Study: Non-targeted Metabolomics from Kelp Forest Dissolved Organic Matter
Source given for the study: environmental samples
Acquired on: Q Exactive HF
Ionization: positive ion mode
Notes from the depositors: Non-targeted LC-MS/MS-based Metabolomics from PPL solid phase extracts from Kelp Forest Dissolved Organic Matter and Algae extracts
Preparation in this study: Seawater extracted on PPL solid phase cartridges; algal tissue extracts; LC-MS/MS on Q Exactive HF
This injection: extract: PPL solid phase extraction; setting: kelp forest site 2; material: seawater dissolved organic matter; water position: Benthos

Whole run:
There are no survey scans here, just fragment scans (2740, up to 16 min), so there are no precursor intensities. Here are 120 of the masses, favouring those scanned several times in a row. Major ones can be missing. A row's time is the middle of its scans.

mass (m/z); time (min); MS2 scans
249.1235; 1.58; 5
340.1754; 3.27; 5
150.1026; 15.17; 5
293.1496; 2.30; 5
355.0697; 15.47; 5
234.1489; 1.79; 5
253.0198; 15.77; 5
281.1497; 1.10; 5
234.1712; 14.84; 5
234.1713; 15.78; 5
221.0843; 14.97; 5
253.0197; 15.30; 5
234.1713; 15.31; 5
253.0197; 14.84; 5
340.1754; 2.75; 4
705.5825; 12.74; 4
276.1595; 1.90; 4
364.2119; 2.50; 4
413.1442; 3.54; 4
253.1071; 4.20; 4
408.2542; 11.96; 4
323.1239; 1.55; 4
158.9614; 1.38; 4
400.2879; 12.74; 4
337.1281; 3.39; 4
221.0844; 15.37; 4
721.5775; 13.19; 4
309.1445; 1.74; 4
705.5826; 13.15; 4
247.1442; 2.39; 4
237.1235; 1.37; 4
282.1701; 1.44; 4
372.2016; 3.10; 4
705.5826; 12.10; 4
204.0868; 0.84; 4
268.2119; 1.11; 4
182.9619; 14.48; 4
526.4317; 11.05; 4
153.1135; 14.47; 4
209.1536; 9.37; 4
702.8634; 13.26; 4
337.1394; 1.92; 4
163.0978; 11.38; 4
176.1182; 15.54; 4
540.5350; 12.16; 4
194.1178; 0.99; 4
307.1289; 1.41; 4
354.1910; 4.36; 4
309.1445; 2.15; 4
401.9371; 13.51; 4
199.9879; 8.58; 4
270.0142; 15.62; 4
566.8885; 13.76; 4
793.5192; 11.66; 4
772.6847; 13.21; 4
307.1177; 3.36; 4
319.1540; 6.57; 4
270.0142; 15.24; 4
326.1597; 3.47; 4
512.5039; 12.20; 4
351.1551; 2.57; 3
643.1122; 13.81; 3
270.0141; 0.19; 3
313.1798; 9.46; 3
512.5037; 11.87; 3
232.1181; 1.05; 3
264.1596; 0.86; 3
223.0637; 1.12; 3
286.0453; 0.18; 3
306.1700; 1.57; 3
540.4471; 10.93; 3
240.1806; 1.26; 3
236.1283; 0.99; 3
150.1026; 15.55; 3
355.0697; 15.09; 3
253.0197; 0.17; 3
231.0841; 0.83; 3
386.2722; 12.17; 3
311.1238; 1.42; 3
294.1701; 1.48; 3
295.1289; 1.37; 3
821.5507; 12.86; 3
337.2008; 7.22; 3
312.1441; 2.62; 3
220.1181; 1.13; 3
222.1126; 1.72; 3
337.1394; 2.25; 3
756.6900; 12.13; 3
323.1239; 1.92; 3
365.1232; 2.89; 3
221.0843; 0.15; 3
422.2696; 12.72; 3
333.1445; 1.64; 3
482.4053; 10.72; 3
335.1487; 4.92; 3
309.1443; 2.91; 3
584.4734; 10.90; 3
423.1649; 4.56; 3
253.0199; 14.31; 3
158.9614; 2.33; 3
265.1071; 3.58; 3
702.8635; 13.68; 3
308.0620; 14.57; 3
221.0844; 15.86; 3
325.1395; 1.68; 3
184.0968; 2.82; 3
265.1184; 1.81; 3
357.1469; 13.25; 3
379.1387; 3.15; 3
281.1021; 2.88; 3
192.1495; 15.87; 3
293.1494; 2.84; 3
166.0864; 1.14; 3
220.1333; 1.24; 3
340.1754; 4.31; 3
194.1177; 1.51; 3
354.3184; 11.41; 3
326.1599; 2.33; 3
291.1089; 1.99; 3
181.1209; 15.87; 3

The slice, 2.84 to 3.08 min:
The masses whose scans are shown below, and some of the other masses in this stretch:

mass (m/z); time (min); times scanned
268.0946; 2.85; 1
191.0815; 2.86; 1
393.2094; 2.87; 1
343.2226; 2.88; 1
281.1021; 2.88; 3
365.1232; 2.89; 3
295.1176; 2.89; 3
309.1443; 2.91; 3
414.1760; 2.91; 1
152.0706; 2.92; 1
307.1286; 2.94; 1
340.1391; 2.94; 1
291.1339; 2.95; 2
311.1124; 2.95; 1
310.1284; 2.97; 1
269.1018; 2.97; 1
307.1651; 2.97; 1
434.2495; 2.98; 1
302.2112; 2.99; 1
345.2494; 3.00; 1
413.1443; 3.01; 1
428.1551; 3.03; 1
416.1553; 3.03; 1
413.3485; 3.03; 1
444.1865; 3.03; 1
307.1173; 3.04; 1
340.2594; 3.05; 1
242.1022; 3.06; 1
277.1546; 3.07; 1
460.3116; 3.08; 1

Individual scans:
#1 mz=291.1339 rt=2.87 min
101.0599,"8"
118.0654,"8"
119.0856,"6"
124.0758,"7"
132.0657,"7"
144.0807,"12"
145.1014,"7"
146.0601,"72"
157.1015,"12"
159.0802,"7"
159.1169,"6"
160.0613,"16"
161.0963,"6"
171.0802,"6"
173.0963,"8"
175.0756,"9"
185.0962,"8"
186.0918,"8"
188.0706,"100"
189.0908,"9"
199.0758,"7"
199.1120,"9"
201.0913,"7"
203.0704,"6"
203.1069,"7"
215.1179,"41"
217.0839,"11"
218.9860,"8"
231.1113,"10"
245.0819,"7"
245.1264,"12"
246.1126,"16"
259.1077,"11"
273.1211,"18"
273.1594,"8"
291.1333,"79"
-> Ion formula C15H19N2O4+; adduct and structure open.

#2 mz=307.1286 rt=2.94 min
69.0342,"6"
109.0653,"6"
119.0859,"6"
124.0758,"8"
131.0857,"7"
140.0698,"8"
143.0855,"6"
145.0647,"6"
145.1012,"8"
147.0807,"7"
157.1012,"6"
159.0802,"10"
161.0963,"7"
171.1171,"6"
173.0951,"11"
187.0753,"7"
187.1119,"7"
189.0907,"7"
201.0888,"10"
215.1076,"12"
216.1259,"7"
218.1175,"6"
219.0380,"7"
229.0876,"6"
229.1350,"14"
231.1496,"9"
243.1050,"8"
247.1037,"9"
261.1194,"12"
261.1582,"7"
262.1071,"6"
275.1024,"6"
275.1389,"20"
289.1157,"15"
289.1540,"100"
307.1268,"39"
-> Best ion formula, uncertain: C15H19N2O5+. This spectrum alone may not be enough to confirm it.

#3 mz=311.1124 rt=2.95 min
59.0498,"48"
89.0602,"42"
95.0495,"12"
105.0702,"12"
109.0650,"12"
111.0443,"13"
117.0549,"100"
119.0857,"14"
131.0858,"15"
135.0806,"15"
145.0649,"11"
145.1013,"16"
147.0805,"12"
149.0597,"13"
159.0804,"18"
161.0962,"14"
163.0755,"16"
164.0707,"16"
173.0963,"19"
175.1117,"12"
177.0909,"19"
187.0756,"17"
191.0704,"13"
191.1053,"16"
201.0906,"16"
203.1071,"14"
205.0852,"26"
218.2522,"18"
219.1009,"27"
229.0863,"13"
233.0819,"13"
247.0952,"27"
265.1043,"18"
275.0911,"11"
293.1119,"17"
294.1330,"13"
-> Losses from the precursor: 2 H2O to 275.0911, C6H10O5 to 149.0597, C6H8O6 to 135.0806. C15H19O7+; most likely C15H18O7 as [M+H]+. No structure assigned.

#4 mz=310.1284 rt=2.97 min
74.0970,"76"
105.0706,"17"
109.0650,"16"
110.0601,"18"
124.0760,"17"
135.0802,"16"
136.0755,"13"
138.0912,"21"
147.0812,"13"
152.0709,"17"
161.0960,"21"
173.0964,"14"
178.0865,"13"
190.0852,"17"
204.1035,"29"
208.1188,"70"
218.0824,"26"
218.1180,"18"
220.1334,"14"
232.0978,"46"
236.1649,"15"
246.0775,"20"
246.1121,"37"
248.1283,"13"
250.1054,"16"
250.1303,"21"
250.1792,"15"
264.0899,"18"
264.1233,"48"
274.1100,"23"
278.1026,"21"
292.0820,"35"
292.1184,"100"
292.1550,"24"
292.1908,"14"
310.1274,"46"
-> Losses from the precursor: H2O to 292.1184, CH4O to 278.1026, CH2O2 to 264.1233, CH2O2 + H2O to 246.1121. C15H20NO6+; most likely C15H19NO6 as [M+H]+. No structure assigned.

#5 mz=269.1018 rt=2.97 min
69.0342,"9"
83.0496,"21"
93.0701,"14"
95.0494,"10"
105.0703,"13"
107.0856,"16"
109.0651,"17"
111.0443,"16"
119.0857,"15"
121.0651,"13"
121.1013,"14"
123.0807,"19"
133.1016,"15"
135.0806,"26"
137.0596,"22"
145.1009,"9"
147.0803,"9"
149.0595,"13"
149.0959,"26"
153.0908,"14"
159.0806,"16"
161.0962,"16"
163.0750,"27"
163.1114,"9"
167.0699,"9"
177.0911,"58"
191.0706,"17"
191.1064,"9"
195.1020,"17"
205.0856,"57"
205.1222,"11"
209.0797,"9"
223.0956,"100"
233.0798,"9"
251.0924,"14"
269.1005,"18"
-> Losses from the precursor: H2O to 251.0924, CH2O2 + H2O to 205.0856, C2H2O3 to 195.1020, C5H8O4 to 137.0596. C13H17O6+; most likely C13H16O6 as [M+H]+. No structure assigned.

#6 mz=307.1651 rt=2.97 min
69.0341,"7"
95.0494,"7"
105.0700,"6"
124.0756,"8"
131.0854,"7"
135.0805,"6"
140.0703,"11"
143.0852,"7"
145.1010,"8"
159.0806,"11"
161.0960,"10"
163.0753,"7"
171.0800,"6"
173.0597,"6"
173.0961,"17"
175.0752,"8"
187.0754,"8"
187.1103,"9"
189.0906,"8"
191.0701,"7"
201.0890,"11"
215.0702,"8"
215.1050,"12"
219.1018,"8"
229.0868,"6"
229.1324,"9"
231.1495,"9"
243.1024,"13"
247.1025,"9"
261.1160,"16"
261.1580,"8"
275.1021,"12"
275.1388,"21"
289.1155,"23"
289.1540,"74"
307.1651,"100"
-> Losses from the precursor: CH4O to 275.1388. Ion formula C16H23N2O4+; adduct and structure open. A better scan would help confirm this.

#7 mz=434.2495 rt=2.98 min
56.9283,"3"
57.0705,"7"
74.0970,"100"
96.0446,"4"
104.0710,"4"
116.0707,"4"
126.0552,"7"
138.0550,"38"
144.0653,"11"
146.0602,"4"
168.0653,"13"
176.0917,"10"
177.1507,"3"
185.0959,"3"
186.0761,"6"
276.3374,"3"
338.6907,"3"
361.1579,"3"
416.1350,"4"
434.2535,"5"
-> Low-mass fragments fit 138.0550 C7H8NO2+, 126.0552 C6H8NO2+, 74.0970 C4H12N+, 57.0705 C4H9+. Formula: undetermined. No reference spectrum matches.

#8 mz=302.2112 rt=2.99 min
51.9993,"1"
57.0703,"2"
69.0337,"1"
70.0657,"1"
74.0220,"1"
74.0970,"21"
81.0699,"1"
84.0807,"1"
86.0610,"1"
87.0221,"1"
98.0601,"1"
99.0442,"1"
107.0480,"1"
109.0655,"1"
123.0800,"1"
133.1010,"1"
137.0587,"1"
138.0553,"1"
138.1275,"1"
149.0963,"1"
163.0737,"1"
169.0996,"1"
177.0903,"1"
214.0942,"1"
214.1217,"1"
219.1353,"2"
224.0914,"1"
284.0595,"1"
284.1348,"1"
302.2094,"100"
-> Low-mass fragments fit 74.0970 C4H12N+, 57.0703 C4H9+. Ranked ion formulas (unconfirmed): C19H28NO2+ 0.72. If right, neutral C19H27NO2, [M+H]+. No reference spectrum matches.

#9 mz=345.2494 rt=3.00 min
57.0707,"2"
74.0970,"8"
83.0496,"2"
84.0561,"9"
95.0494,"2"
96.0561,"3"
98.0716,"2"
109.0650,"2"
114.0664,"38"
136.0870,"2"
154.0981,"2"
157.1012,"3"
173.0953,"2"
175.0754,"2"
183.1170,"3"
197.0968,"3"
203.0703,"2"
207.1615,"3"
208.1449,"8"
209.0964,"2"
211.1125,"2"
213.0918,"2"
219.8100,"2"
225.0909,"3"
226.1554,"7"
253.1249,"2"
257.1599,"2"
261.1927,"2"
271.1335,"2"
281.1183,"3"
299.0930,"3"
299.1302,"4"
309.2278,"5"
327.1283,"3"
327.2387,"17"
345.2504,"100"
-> Losses from the precursor: H2O to 327.2387. Best ion formula, uncertain: C16H33N4O4+.

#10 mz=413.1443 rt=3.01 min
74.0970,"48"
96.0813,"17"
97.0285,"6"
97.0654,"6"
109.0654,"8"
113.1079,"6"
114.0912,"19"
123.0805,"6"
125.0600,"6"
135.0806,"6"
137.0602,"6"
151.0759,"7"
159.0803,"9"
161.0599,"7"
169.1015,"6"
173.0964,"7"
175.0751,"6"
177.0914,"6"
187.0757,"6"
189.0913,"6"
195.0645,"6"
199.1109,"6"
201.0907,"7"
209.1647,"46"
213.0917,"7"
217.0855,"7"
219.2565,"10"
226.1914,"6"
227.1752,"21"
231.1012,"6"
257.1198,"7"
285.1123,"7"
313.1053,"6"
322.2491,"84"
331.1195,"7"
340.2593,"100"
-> Best ion formula, uncertain: C19H25O10+. Some main peaks are unassigned, so the spectrum may be mixed.

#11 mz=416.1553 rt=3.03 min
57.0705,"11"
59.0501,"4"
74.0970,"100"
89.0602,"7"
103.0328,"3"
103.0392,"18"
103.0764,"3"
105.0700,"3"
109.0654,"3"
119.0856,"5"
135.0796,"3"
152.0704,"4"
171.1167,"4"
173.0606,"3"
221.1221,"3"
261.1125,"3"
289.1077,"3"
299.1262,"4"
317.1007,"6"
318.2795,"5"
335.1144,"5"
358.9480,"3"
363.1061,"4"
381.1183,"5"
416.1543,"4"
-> Best ion formula, uncertain: C18H26NO10+.

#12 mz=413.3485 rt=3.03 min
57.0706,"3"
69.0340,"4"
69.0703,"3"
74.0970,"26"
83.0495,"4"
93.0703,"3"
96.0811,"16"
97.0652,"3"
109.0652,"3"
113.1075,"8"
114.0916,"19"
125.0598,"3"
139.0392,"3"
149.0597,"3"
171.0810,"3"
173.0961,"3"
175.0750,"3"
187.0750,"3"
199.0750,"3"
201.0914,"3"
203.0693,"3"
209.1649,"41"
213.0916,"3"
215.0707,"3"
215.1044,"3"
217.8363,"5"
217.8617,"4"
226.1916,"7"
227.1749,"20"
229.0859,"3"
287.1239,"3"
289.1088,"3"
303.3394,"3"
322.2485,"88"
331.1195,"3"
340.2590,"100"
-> Low-mass fragments fit 114.0916 C6H12NO+, 113.1075 C6H13N2+, 96.0811 C6H10N+, 74.0970 C4H12N+. Formula: undetermined. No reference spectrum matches.

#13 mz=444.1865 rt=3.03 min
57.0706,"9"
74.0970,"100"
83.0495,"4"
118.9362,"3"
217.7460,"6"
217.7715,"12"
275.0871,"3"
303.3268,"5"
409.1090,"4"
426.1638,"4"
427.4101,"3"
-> Low-mass fragments fit 74.0970 C4H12N+. Ranked ion formulas (unconfirmed): C20H30NO10+ 0.17. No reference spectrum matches.

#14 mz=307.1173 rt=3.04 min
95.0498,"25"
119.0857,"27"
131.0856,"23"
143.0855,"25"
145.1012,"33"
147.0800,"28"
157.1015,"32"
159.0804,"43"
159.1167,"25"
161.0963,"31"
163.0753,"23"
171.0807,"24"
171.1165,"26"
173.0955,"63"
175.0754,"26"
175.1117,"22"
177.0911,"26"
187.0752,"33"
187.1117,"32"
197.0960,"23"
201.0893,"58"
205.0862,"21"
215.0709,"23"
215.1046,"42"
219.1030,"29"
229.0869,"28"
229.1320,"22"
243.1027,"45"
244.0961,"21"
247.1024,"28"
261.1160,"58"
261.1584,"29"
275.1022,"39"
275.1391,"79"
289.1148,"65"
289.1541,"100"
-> Losses from the precursor: CH2O2 + H2O to 243.1027, C5H8O4 to 175.0754, C6H8O6 to 131.0856. Low-mass fragments fit 159.0804 C11H11O+, 157.1015 C12H13+, 145.1012 C11H13+, 143.0855 C11H11+, 119.0857 C9H11+. Formula: undetermined. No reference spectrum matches.

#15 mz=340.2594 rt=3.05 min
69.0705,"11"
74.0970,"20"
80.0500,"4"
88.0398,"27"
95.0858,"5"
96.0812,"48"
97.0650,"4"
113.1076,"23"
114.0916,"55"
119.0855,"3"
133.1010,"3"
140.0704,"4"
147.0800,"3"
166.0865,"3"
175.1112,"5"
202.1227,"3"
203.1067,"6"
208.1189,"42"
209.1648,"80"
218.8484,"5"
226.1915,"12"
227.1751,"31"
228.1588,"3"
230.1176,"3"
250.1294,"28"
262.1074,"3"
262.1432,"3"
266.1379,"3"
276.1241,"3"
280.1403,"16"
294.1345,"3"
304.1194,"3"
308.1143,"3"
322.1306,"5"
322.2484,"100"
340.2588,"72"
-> C18H34N3O3+; most likely C18H33N3O3 as [M+H]+. No structure assigned.
Possible structures (probability):
  O=C1CCCCCNC(=O)CCCCCNC(=O)CCCCCN1 as [M+H]+ 0.19
  6-[6-(6-aminohexanoylamino)hexanoylamino]hexanoic acid, NCCCCCC(=O)NCCCCCC(=O)NCCCCCC(=O)O as [M+H-H2O]+ 0.12
  something else 0.69

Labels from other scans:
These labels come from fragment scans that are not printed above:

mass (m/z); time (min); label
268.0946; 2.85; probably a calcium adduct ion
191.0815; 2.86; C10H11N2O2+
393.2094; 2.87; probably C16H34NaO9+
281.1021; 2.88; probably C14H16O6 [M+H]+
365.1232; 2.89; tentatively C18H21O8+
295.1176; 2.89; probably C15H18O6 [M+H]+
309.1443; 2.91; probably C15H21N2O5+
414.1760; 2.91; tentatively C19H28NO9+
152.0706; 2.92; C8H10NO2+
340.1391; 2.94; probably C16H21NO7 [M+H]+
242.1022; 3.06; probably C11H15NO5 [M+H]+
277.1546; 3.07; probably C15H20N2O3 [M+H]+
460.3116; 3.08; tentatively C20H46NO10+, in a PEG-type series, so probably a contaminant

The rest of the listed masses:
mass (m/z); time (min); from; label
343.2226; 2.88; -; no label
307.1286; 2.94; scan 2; tentatively C15H19N2O5+
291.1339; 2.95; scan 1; C15H19N2O4+
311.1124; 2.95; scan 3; probably C15H18O7 [M+H]+
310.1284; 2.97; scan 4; probably C15H19NO6 [M+H]+
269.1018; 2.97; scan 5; probably C13H16O6 [M+H]+
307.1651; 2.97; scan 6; probably C16H23N2O4+
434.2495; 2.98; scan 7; no label
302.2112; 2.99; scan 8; no label
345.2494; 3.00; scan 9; tentatively C16H33N4O4+
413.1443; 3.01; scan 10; tentatively C19H25O10+ (the spectrum may be mixed)
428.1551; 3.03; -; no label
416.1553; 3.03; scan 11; tentatively C18H26NO10+
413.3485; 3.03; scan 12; no label
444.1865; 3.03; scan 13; no label
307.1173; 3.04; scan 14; no label
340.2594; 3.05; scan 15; probably C18H33N3O3 [M+H]+